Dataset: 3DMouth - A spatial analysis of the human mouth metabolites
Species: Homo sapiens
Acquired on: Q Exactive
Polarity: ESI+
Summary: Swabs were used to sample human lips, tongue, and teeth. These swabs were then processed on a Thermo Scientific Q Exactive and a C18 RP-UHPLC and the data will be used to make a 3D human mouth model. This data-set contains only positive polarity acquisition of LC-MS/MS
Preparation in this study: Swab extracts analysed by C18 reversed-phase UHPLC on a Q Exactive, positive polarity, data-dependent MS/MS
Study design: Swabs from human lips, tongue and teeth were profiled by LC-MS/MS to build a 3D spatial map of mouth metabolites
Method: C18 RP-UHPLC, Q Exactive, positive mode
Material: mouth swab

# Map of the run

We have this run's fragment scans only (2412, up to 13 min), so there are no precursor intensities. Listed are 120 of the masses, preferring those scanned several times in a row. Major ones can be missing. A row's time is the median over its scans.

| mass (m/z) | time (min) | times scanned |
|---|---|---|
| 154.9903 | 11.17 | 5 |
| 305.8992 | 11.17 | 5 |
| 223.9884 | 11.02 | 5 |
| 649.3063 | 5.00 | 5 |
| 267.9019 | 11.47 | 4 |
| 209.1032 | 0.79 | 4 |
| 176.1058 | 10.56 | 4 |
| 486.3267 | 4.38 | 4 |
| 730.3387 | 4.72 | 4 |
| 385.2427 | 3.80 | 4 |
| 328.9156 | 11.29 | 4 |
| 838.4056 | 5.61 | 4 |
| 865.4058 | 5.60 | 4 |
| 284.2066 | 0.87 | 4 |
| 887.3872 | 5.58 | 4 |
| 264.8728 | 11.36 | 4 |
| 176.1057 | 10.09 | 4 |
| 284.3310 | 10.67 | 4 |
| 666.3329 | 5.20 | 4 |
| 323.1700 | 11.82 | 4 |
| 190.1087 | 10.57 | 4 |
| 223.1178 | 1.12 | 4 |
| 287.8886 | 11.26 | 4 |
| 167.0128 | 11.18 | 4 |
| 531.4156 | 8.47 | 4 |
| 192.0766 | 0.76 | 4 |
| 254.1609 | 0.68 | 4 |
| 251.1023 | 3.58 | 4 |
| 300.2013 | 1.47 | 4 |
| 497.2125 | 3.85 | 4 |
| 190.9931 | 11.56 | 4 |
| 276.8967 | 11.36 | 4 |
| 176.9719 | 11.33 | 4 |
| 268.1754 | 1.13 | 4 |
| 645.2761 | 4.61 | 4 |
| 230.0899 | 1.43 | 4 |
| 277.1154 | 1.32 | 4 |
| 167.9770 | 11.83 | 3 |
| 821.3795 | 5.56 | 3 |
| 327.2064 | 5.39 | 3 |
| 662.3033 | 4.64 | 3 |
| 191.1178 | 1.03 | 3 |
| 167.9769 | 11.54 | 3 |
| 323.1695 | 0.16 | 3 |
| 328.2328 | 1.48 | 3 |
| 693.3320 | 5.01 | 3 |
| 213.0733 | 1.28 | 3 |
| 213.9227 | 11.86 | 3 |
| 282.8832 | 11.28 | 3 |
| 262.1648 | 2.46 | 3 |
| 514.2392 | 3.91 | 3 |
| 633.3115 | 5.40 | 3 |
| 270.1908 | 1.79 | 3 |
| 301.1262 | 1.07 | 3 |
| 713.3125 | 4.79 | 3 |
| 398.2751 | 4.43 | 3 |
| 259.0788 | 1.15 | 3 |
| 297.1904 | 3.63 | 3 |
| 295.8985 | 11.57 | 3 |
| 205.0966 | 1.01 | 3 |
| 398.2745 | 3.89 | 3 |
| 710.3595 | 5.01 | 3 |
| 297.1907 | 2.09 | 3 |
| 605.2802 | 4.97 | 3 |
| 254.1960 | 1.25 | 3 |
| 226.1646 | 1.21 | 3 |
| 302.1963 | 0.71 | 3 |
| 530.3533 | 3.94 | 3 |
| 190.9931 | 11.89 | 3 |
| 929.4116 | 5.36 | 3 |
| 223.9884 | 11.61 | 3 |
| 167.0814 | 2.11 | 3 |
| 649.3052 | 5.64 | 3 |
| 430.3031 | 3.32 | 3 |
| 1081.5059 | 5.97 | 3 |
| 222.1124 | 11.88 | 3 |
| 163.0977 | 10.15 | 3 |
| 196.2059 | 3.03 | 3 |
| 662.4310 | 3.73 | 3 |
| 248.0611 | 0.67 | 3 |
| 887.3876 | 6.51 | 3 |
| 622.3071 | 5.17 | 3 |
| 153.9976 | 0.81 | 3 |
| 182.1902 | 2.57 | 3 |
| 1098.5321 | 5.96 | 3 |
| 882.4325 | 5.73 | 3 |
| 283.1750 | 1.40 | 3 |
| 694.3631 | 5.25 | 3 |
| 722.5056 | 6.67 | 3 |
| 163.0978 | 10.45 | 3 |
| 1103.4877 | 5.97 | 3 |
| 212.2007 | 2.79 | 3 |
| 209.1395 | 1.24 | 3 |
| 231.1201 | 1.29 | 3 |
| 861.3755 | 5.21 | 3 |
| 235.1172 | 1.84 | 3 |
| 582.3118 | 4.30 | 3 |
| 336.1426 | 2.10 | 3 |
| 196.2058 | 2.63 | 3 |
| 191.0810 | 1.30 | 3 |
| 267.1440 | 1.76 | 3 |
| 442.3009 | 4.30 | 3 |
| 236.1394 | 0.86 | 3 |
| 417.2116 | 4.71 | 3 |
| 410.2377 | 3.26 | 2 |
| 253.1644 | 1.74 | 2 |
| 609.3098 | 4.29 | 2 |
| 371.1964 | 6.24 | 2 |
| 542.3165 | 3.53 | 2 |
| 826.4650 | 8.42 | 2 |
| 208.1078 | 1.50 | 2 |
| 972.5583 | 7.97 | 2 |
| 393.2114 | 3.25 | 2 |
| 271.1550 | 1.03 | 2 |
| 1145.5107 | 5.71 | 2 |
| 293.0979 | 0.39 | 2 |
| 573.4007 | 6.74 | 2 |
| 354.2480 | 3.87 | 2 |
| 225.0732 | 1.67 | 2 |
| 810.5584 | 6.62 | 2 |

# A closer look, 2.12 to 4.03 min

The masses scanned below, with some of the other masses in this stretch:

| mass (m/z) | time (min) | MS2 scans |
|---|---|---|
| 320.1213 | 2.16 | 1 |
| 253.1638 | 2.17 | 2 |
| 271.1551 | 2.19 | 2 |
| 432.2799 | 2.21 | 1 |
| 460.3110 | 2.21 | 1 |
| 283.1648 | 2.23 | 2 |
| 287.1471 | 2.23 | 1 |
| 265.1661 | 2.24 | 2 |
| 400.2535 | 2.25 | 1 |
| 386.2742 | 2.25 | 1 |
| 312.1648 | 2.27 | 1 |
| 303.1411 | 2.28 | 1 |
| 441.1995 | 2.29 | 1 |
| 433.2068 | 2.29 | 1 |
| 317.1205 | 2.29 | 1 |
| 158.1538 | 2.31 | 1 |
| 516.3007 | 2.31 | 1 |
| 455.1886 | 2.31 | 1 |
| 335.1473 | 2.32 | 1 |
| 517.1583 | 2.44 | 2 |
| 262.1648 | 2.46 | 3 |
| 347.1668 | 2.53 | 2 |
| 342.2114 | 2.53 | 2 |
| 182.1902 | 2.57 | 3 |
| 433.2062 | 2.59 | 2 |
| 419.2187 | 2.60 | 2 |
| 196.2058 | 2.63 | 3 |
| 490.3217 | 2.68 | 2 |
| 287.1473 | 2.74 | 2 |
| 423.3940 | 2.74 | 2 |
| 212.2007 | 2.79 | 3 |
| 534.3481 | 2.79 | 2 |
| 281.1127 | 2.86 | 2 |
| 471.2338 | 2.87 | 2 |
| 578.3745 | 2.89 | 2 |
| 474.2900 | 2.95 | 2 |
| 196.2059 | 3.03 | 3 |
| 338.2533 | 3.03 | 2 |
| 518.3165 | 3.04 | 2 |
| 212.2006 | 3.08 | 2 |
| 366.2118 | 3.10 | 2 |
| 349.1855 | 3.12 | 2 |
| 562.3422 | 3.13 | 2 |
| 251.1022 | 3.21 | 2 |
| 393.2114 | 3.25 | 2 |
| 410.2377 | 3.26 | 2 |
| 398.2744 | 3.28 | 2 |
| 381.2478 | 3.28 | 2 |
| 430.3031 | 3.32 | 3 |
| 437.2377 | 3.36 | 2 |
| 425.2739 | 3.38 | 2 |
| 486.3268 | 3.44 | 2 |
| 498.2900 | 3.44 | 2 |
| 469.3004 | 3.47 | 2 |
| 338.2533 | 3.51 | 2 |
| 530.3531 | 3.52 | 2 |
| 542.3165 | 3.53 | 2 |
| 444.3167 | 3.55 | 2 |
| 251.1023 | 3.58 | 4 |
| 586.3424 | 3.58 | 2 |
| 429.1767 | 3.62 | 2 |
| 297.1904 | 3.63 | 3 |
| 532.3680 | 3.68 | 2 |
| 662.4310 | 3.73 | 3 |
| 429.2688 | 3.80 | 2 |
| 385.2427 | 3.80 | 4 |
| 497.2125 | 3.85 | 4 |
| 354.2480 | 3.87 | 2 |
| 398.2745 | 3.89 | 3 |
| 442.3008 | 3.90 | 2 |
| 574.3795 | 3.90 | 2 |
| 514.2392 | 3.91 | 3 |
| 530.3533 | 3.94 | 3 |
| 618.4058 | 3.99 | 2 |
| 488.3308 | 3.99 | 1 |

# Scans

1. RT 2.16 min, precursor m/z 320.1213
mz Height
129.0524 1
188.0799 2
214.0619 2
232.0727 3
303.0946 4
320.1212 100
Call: C13H19N3NaO5+; most likely C13H19N3O5 as [M+Na]+. No structure assigned. This scan alone may not settle the call. (p = 0.86).
Annotated peaks:
- 320.1212 precursor
- 303.0946 C13H16N2NaO5+ (NH3 lost)
- 232.0727 C11H10N3O3+
- 214.0619 C11H8N3O2+
- 188.0799 C8H11N3NaO+ (C5H8O4 lost)
- 129.0524 C4H10NaO3+ (C9H9N3O2 lost)

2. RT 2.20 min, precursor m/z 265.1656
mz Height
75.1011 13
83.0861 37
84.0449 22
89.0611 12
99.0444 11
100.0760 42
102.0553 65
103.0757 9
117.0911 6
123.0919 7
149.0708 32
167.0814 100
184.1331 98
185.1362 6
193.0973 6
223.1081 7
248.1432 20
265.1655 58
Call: C13H21N4O2+; most likely C13H20N4O2 as [M+H]+. No structure assigned. (p = 0.73). Class: Benzene and substituted derivatives.
Annotated peaks:
- 265.1655 precursor
- 193.0973 C10H13N2O2+ (C3H8N2 lost)
- 184.1331 C10H18NO2+ (C3H3N3 lost)
- 167.0814 C8H11N2O2+ (C5H10N2 lost)
- 149.0708 C8H9N2O+ (C5H12N2O lost)
- 123.0919 C7H11N2+ (C6H10N2O2 lost)
- 117.0911 C6H13O2+ (C7H8N4 lost)
- 103.0757 C5H11O2+ (C8H10N4 lost)
- 102.0553 C4H8NO2+ (C9H13N3 lost)
- 100.0760 C5H10NO+ (C8H11N3O lost)
- 99.0444 C5H7O2+ (C8H14N4 lost)
- 84.0449 C4H6NO+ (C9H15N3O lost)
- 83.0861 C6H11+ (C7H10N4O2 lost)

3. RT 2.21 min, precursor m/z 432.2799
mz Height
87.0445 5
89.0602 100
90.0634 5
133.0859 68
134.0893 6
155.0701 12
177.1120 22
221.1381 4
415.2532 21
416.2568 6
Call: [M+NH4]+ of C18H38O10, probably Nonaethylene glycol, OCCOCCOCCOCCOCCOCCOCCOCCOCCO. (p = 0.87). Class: Organooxygen compounds.
Structure candidates for C18H38O10 [M+NH4]+, most likely first:
- Nonaethylene glycol, OCCOCCOCCOCCOCCOCCOCCOCCOCCO, p=0.87
- something else, p=0.13
Annotated peaks:
- 415.2532 C18H39O10+ (NH3 lost)
- 177.1120 C8H17O4+ (piece *CCOCCOCCOCCO)
- 89.0602 C4H9O2+ (piece *CCOCCO)
- 87.0445 C4H7O2+

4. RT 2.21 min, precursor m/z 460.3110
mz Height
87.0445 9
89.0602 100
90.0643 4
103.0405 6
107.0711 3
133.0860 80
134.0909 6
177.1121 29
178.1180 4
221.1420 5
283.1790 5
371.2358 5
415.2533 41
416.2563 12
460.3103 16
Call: [M+NH4]+ of C20H42O10; best candidate, uncertain: PEG-10EO, CCOCCOCCOCCOCCOCCOCCOCCOCCOCCO. (p = 0.55). Class: Organooxygen compounds.
Structure candidates for C20H42O10 [M+NH4]+, most likely first:
- PEG-10EO, CCOCCOCCOCCOCCOCCOCCOCCOCCOCCO, p=0.55
- something else, p=0.45
Annotated peaks:
- 460.3103 precursor
- 415.2533 C18H39O10+ (C2H7N lost)
- 177.1121 C8H17O4+
- 103.0405 C4H7O3+
- 89.0602 C4H9O2+
- 87.0445 C4H7O2+

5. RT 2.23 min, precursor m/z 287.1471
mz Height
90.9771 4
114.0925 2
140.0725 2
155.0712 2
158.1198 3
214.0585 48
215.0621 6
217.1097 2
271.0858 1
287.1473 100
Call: Elutes with scan 2, and together they fit one molecule, C13H20N4O2, as [M+H]+ there and [M+Na]+ here. The ion is then C13H20N4NaO2+.
Annotated peaks:
- 287.1473 precursor
- 214.0585 C9H9N3NaO2+ (C4H11N lost)

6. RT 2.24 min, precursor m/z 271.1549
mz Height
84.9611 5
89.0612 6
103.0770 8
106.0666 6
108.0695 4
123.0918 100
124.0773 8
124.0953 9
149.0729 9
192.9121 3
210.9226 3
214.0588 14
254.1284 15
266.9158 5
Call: Tentative composition C15H19N4O+. (p = 0.54).
Structure candidates for C15H18N4O [M+H]+, most likely first:
- 1,3-bis(5-amino-2-methylphenyl)urea, Cc1ccc(N)cc1NC(=O)Nc1cc(N)ccc1C, p=0.23
- 1,3-bis(3-amino-4-methylphenyl)urea, Cc1ccc(NC(=O)Nc2ccc(C)c(N)c2)cc1N, p=0.07
- something else, p=0.70
Annotated peaks:
- 254.1284 C15H16N3O+ (NH3 lost)
- 124.0773 C7H10NO+ (C8H9N3 lost)
- 123.0918 C7H11N2+ (C8H8N2O lost)
- 106.0666 C7H8N+ (C8H11N3O lost)

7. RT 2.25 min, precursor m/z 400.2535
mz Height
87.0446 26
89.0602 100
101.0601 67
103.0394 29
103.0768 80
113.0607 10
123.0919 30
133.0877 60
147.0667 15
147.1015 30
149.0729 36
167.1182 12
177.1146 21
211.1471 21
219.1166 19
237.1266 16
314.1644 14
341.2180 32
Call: Tentative composition C17H38NO9+. This scan alone may not settle the call. (p = 0.79).
Annotated peaks:
- 341.2180 C15H33O8+ (C2H5NO lost)
- 211.1471 C16H19+
- 147.1015 C7H15O3+
- 147.0667 C6H11O4+
- 113.0607 C6H9O2+
- 103.0768 C5H11O2+
- 103.0394 C4H7O3+
- 101.0601 C5H9O2+
- 89.0602 C4H9O2+
- 87.0446 C4H7O2+

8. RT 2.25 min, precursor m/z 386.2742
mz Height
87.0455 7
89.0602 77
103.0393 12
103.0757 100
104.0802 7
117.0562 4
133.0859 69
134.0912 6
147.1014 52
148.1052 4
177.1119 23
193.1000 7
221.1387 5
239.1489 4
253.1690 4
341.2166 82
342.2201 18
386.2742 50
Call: Tentative composition C17H40NO8+. (p = 0.59).
Annotated peaks:
- 386.2742 precursor
- 341.2166 C15H33O8+ (C2H7N lost)
- 239.1489 C10H23O6+ (C7H17NO2 lost)
- 177.1119 C8H17O4+
- 147.1014 C7H15O3+
- 103.0757 C5H11O2+
- 103.0393 C4H7O3+
- 89.0602 C4H9O2+
- 87.0455 C4H7O2+

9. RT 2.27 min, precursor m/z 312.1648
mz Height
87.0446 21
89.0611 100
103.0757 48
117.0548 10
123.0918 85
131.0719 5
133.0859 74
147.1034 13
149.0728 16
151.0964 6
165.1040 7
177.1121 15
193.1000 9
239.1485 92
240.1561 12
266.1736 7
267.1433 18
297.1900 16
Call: Tentative composition C12H26NO8+. Another ion of the same compound would help confirm this. (p = 0.50).
Annotated peaks:
- 267.1433 C11H23O7+ (CH3NO lost)
- 239.1485 C10H23O6+ (C2H3NO2 lost)
- 177.1121 C8H17O4+ (C4H9NO4 lost)
- 151.0964 C6H15O4+ (C6H11NO4 lost)
- 131.0719 C6H11O3+ (C6H15NO5 lost)
- 117.0548 C5H9O3+ (C7H17NO5 lost)
- 103.0757 C5H11O2+
- 89.0611 C4H9O2+
- 87.0446 C4H7O2+

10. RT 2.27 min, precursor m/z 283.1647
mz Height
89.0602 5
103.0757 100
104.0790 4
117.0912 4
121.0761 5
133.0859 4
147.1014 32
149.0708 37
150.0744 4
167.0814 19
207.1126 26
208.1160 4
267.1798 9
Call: Tentative composition C14H23N2O4+. (p = 0.81). Class: Benzene and substituted derivatives.
Annotated peaks:
- 207.1126 C11H15N2O2+ (C3H8O2 lost)
- 167.0814 C8H11N2O2+ (C6H12O2 lost)
- 149.0708 C8H9N2O+ (C6H14O3 lost)
- 147.1014 C7H15O3+ (C7H8N2O lost)
- 121.0761 C7H9N2+ (C7H14O4 lost)
- 117.0912 C6H13O2+ (C8H10N2O2 lost)
- 103.0757 C5H11O2+ (C9H12N2O2 lost)

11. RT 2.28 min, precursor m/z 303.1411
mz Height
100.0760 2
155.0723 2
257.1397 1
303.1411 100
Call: Composition C12H24NaO7+; not identified further. Another ion of the same compound would help confirm this.

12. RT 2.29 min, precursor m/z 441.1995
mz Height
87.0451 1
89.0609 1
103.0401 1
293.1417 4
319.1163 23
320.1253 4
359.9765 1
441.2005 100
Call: C23H26N6NaO2+; most likely C23H26N6O2 as [M+Na]+. No structure assigned. Another ion of the same compound would help confirm this. (p = 0.77).
Annotated peaks:
- 441.2005 precursor
- 319.1163 C16H16N4NaO2+ (C7H10N2 lost)
- 293.1417 C17H17N4O+ (C6H9N2NaO lost)

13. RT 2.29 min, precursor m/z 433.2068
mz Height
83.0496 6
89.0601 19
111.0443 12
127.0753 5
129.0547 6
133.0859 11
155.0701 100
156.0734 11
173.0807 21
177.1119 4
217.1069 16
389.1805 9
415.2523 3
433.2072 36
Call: [M+H]+ of C20H32O10; a weak lead is 1,4,7,14,17,20-hexaoxacyclohexacosane-8,13,21,26-tetrone, O=C1CCCCC(=O)OCCOCCOC(=O)CCCCC(=O)OCCOCCO1 or something close to it. (p = 0.50).
Structure candidates for C20H32O10 [M+H]+, most likely first:
- 1,4,7,14,17,20-hexaoxacyclohexacosane-8,13,21,26-tetrone, O=C1CCCCC(=O)OCCOCCOC(=O)CCCCC(=O)OCCOCCO1, p=0.33
- something else, p=0.67
Annotated peaks:
- 433.2072 precursor
- 389.1805 C18H29O9+ (C2H4O lost)
- 217.1069 C10H17O5+
- 173.0807 C8H13O4+
- 129.0547 C6H9O3+
- 127.0753 C7H11O2+
- 111.0443 C6H7O2+
- 89.0601 C4H9O2+
- 83.0496 C5H7O+

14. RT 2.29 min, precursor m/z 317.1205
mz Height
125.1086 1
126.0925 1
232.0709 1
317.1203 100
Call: Tentative composition C12H22NaO8+. This scan alone may not settle the call.

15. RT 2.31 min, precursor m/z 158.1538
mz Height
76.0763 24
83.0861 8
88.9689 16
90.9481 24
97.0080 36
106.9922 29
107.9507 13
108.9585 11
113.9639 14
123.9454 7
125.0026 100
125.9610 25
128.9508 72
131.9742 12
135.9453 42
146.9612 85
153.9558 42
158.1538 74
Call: C9H20NO+; most likely C9H19NO as [M+H]+. No structure assigned. Much of the strong signal is not assigned to this ion.

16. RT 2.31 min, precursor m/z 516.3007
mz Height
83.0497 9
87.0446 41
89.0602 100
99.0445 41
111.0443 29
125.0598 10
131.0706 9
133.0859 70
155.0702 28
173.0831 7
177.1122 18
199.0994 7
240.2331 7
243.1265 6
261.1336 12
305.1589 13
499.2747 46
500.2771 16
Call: Tentative composition C22H46NO12+. (p = 0.69).
Structure candidates for C22H42O12 [M+NH4]+, most likely first:
- OCCOCCOCCOCCOC1COC2C(OCCOCCOCCOCCO)COC12, p=0.28
- O=C(CCCCC(=O)OCCOCCOCCOCCO)OCCOCCOCCOCCO, p=0.06
- OCCOCCOCCOCCOCCOC1COC2C(OCCOCCOCCO)COC12 (in silico), p=0.03
- something else, p=0.63
Annotated peaks:
- 499.2747 C22H43O12+ (NH3 lost)
- 261.1336 C12H21O6+
- 240.2331 C15H30NO+
- 177.1122 C8H17O4+
- 131.0706 C6H11O3+
- 125.0598 C7H9O2+
- 111.0443 C6H7O2+
- 99.0445 C5H7O2+
- 89.0602 C4H9O2+
- 87.0446 C4H7O2+
- 83.0497 C5H7O+

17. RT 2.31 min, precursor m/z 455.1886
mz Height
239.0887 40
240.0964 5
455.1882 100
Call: Tentative composition C20H32NaO10+. Another ion of the same compound would help confirm this. (p = 0.74).
Annotated peaks:
- 455.1882 precursor
- 239.0887 C10H16NaO5+

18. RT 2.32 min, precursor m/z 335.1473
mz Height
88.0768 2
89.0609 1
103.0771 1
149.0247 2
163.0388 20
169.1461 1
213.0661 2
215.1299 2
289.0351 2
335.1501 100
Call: Fragments with one fitting formula: 89.0609 C4H9O2+, 88.0768 C4H10NO+.

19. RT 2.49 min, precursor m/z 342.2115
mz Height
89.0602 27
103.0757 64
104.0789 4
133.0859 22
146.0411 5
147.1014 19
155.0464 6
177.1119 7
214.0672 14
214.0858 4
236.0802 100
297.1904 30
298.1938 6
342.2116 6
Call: C14H32NO8+; most likely C14H28O8 as [M+NH4]+. No structure assigned. This scan alone may not settle the call. (p = 0.73).
Structure candidates for C14H28O8 [M+NH4]+, most likely first:
- COCCOCCOCCOCCOCCOCCOC=O, p=0.24
- something else, p=0.76
Annotated peaks:
- 342.2116 precursor
- 297.1904 C13H29O7+ (CH3NO lost)
- 177.1119 C8H17O4+ (C6H15NO4 lost)
- 147.1014 C7H15O3+ (C7H17NO5 lost)
- 103.0757 C5H11O2+
- 89.0602 C4H9O2+

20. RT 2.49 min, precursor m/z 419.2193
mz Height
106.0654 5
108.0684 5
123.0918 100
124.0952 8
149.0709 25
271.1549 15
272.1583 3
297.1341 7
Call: [M+H]+ of C23H26N6O2; a weak lead is Cc1ccc(NC(=O)NC(C)c2ccccn2)cc1NC(=O)NC(C)c1ccccn1 or something close to it. (p = 0.51). Class: Benzene and substituted derivatives.
Annotated peaks:
- 297.1341 C16H17N4O2+ (C7H10N2 lost)
- 271.1549 C15H19N4O+ (C8H8N2O lost)
- 149.0709 C8H9N2O+
- 123.0918 C7H11N2+
- 106.0654 C7H8N+

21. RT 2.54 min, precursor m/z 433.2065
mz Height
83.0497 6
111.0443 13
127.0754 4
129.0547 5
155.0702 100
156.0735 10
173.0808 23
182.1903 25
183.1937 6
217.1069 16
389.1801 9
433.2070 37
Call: [M+H]+ of C20H32O10; best candidate, uncertain: 1,4,7,14,17,20-hexaoxacyclohexacosane-8,13,21,26-tetrone, O=C1CCCCC(=O)OCCOCCOC(=O)CCCCC(=O)OCCOCCO1. (p = 0.66). Class: Carboxylic acids and derivatives.
Structure candidates for C20H32O10 [M+H]+, most likely first:
- 1,4,7,14,17,20-hexaoxacyclohexacosane-8,13,21,26-tetrone, O=C1CCCCC(=O)OCCOCCOC(=O)CCCCC(=O)OCCOCCO1, p=0.66
- something else, p=0.34
Annotated peaks:
- 433.2070 precursor
- 389.1801 C18H29O9+ (C2H4O lost)
- 217.1069 C10H17O5+
- 173.0808 C8H13O4+
- 129.0547 C6H9O3+
- 111.0443 C6H7O2+
- 83.0497 C5H7O+

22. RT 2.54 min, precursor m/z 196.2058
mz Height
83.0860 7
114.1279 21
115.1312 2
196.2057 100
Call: [M+H]+ of C13H25N, probably N,N-Dicyclohexylmethylamine, CN(C1CCCCC1)C1CCCCC1. (p = 0.88). Class: Organonitrogen compounds.
Structure candidates for C13H25N [M+H]+, most likely first:
- N,N-Dicyclohexylmethylamine, CN(C1CCCCC1)C1CCCCC1, p=0.88
- N-hept-6-enylcyclohexanamine, C=CCCCCCNC1CCCCC1, p=0.05
- something else, p=0.07
Annotated peaks:
- 196.2057 precursor
- 114.1279 C7H16N+ (piece *N(C)C1CCCCC1)
- 83.0860 C6H11+ (piece *C1CCCCC1)

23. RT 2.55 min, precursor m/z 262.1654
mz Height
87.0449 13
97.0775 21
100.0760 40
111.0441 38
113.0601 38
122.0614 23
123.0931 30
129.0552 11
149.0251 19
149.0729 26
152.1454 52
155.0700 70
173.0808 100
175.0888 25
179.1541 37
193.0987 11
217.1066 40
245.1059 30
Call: Tentative composition C12H24NO5+.

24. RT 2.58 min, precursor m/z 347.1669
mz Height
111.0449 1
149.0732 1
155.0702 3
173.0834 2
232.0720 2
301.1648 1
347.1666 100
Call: Appears at about the same time as scan 19, and together they fit one molecule, C14H28O8, as [M+NH4]+ there and [M+Na]+ here. The ion is then C14H28NaO8+.
Annotated peaks:
- 347.1666 precursor
- 301.1648 C13H26NaO6+ (CH2O2 lost)
- 111.0449 C6H7O2+

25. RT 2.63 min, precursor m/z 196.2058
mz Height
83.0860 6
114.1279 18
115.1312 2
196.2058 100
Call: [M+H]+ of C13H25N, probably N,N-Dicyclohexylmethylamine, CN(C1CCCCC1)C1CCCCC1. (p = 0.88). Class: Organonitrogen compounds.
Structure candidates for C13H25N [M+H]+, most likely first:
- N,N-Dicyclohexylmethylamine, CN(C1CCCCC1)C1CCCCC1, p=0.88
- N-hept-6-enylcyclohexanamine, C=CCCCCCNC1CCCCC1, p=0.05
- something else, p=0.07
Annotated peaks:
- 196.2058 precursor
- 114.1279 C7H16N+ (piece *N(C)C1CCCCC1)
- 83.0860 C6H11+ (piece *C1CCCCC1)

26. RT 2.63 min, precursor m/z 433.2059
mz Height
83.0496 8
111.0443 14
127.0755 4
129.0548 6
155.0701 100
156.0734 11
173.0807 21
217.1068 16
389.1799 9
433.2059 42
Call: [M+H]+ of C20H32O10; best candidate, uncertain: 1,4,7,14,17,20-hexaoxacyclohexacosane-8,13,21,26-tetrone, O=C1CCCCC(=O)OCCOCCOC(=O)CCCCC(=O)OCCOCCO1. (p = 0.67). Class: Carboxylic acids and derivatives.
Structure candidates for C20H32O10 [M+H]+, most likely first:
- 1,4,7,14,17,20-hexaoxacyclohexacosane-8,13,21,26-tetrone, O=C1CCCCC(=O)OCCOCCOC(=O)CCCCC(=O)OCCOCCO1, p=0.67
- something else, p=0.33
Annotated peaks:
- 433.2059 precursor
- 389.1799 C18H29O9+ (C2H4O lost)
- 217.1068 C10H17O5+
- 173.0807 C8H13O4+
- 129.0548 C6H9O3+
- 127.0755 C7H11O2+
- 111.0443 C6H7O2+
- 83.0496 C5H7O+

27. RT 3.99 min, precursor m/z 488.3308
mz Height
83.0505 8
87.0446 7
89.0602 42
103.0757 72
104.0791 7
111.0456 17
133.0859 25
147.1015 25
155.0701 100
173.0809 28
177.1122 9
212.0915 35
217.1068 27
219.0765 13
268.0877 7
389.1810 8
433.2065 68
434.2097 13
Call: Fragments with one fitting formula: 111.0456 C6H7O2+, 89.0602 C4H9O2+, 87.0446 C4H7O2+, 83.0505 C5H7O+. Commonly read as 89.0602 (polyethylene glycol unit), though other structures fit.

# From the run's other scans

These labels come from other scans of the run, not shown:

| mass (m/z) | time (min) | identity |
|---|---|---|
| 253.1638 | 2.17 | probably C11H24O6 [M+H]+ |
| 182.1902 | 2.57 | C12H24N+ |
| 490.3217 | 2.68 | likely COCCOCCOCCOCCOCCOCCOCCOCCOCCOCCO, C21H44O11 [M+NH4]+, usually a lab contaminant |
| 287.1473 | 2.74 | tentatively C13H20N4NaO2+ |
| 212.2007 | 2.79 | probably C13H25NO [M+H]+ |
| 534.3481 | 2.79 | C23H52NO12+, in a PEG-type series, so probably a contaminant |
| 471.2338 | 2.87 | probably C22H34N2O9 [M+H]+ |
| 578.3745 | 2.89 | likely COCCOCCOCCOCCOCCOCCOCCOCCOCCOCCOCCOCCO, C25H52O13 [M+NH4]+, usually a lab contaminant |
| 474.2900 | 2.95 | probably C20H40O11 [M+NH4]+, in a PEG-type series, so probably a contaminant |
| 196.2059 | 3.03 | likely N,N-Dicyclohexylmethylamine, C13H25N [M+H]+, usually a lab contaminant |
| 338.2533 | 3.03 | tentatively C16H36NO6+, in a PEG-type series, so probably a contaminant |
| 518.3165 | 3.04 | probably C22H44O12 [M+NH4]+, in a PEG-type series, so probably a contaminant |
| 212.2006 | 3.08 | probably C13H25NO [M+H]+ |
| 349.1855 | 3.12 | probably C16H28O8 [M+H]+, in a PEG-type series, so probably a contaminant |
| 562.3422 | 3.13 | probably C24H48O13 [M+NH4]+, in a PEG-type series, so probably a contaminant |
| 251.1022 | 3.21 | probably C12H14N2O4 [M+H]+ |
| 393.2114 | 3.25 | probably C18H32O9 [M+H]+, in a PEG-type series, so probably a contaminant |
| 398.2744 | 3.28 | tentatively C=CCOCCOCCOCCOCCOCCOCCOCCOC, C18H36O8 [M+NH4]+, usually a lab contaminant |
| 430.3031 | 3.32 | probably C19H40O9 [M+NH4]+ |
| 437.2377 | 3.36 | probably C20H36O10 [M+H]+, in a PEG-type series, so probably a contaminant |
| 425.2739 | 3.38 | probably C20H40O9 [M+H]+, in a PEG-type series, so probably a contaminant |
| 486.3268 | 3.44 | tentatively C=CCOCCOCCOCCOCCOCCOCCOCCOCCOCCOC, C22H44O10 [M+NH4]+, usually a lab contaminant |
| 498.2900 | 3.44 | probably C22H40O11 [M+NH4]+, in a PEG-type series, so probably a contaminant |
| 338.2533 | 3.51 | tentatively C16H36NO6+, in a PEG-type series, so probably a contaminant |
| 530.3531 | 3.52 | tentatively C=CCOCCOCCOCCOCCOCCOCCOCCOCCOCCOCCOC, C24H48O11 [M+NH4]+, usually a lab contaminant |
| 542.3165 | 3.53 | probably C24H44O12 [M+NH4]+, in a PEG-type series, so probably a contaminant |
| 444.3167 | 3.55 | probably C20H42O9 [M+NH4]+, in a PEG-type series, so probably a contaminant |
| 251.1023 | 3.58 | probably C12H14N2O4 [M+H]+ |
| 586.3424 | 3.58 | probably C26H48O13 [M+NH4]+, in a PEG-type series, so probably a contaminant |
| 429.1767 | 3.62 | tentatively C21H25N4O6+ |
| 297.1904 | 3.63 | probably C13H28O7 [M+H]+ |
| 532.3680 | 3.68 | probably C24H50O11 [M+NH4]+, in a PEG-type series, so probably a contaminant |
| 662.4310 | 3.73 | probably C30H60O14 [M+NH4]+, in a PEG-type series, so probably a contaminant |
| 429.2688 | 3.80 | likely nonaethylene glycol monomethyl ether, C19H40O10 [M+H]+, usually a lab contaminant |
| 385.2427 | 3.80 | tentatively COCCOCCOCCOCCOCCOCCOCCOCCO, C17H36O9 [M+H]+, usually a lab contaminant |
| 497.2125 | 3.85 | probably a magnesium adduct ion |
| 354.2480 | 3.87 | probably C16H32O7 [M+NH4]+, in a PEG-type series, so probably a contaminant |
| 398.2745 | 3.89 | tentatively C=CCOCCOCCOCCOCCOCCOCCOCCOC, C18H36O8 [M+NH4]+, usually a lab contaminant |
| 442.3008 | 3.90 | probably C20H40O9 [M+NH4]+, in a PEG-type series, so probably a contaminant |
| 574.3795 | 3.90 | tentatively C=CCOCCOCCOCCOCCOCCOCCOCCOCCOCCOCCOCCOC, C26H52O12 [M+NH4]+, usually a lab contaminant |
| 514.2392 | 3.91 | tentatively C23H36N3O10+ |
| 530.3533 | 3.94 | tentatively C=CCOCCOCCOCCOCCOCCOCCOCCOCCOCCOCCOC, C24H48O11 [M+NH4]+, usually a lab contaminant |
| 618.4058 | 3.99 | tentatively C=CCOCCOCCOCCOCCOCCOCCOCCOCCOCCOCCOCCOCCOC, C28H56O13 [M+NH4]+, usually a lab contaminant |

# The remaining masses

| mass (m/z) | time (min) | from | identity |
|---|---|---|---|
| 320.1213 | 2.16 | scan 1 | probably C13H19N3O5 [M+Na]+ |
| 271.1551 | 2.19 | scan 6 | tentatively C15H19N4O+ |
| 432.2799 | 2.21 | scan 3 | likely Nonaethylene glycol, C18H38O10 [M+NH4]+, usually a lab contaminant |
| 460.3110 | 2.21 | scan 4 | tentatively PEG-10EO, C20H42O10 [M+NH4]+, usually a lab contaminant |
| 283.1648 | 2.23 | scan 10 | tentatively C14H23N2O4+ |
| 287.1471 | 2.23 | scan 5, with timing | probably [M+Na]+ of the molecule that gives 265.1661 (C13H20N4O2) |
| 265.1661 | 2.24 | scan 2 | probably C13H20N4O2 [M+H]+ |
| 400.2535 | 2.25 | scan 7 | tentatively C17H38NO9+ |
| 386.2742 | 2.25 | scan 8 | tentatively C17H40NO8+, in a PEG-type series, so probably a contaminant |
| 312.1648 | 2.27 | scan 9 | tentatively C12H26NO8+ |
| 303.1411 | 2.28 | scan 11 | probably C12H24NaO7+ |
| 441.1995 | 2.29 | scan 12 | probably C23H26N6O2 [M+Na]+ |
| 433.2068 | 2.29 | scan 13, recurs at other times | tentatively 1,4,7,14,17,20-hexaoxacyclohexacosane-8,13,21,26-tetrone or an isomer, C20H32O10 [M+H]+, usually a lab contaminant (perhaps background, or a peak's tail) |
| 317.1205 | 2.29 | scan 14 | tentatively C12H22NaO8+ |
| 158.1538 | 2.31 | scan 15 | probably C9H19NO [M+H]+ (the spectrum may be mixed) |
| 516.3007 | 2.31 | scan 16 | tentatively C22H46NO12+ |
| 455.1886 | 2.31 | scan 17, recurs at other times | tentatively C20H32NaO10+ (perhaps background, or a peak's tail) |
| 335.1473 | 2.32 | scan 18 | no label |
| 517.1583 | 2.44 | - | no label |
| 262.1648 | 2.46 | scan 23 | tentatively C12H24NO5+, in a PEG-type series, so probably a contaminant |
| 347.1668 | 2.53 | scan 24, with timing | probably [M+Na]+ of the molecule that gives 342.2114 (C14H28O8), in a PEG-type series, so probably a contaminant |
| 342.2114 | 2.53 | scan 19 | probably C14H28O8 [M+NH4]+, in a PEG-type series, so probably a contaminant |
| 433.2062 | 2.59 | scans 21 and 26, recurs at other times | tentatively 1,4,7,14,17,20-hexaoxacyclohexacosane-8,13,21,26-tetrone, C20H32O10 [M+H]+, usually a lab contaminant (perhaps background, or a peak's tail) |
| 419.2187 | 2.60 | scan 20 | tentatively Cc1ccc(NC(=O)NC(C)c2ccccn2)cc1NC(=O)NC(C)c1ccccn1 or an isomer, C23H26N6O2 [M+H]+ |
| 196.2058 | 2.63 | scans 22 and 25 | likely N,N-Dicyclohexylmethylamine, C13H25N [M+H]+, usually a lab contaminant |
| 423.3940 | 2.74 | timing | probably [2M+H]+ of the molecule that gives 212.2007 (C13H25NO) |
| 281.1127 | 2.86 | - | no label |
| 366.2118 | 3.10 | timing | probably [M+NH4]+ of the molecule that gives 349.1855 (C16H28O8), in a PEG-type series, so probably a contaminant |
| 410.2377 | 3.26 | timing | probably [M+NH4]+ of the molecule that gives 393.2114 (C18H32O9), in a PEG-type series, so probably a contaminant |
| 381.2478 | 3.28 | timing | probably [M+H]+ of the molecule that gives 398.2744 (tentatively C=CCOCCOCCOCCOCCOCCOCCOCCOC), usually a lab contaminant |
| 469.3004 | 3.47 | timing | probably [M+H]+ of the molecule that gives 486.3268 (tentatively C=CCOCCOCCOCCOCCOCCOCCOCCOCCOCCOC), usually a lab contaminant |
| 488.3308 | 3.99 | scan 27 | no label |

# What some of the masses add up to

- At 2.24 min, 2 masses probably come from one molecule, C13H20N4O2: 265.1661 [M+H]+ and 287.1471 [M+Na]+.
- At 2.53 min, 2 masses probably come from one molecule, C14H28O8, in a PEG-type series, so probably a contaminant: 342.2114 [M+NH4]+ and 347.1668 [M+Na]+.
- At 2.79 min, 2 masses probably come from one molecule, C13H25NO: 212.2007 [M+H]+ and 423.3940 [2M+H]+.
- At 3.12 min, 2 masses probably come from one molecule, C16H28O8, in a PEG-type series, so probably a contaminant: 349.1855 [M+H]+ and 366.2118 [M+NH4]+.
- At 3.25 min, 2 masses probably come from one molecule, C18H32O9, in a PEG-type series, so probably a contaminant: 393.2114 [M+H]+ and 410.2377 [M+NH4]+.
- At 3.28 min, 2 masses probably come from one molecule, tentatively C=CCOCCOCCOCCOCCOCCOCCOCCOC (C18H36O8), usually a lab contaminant: 398.2744 [M+NH4]+ and 381.2478 [M+H]+.
- At 3.44 min, 2 masses probably come from one molecule, tentatively C=CCOCCOCCOCCOCCOCCOCCOCCOCCOCCOC (C22H44O10), usually a lab contaminant: 486.3268 [M+NH4]+ and 469.3004 [M+H]+.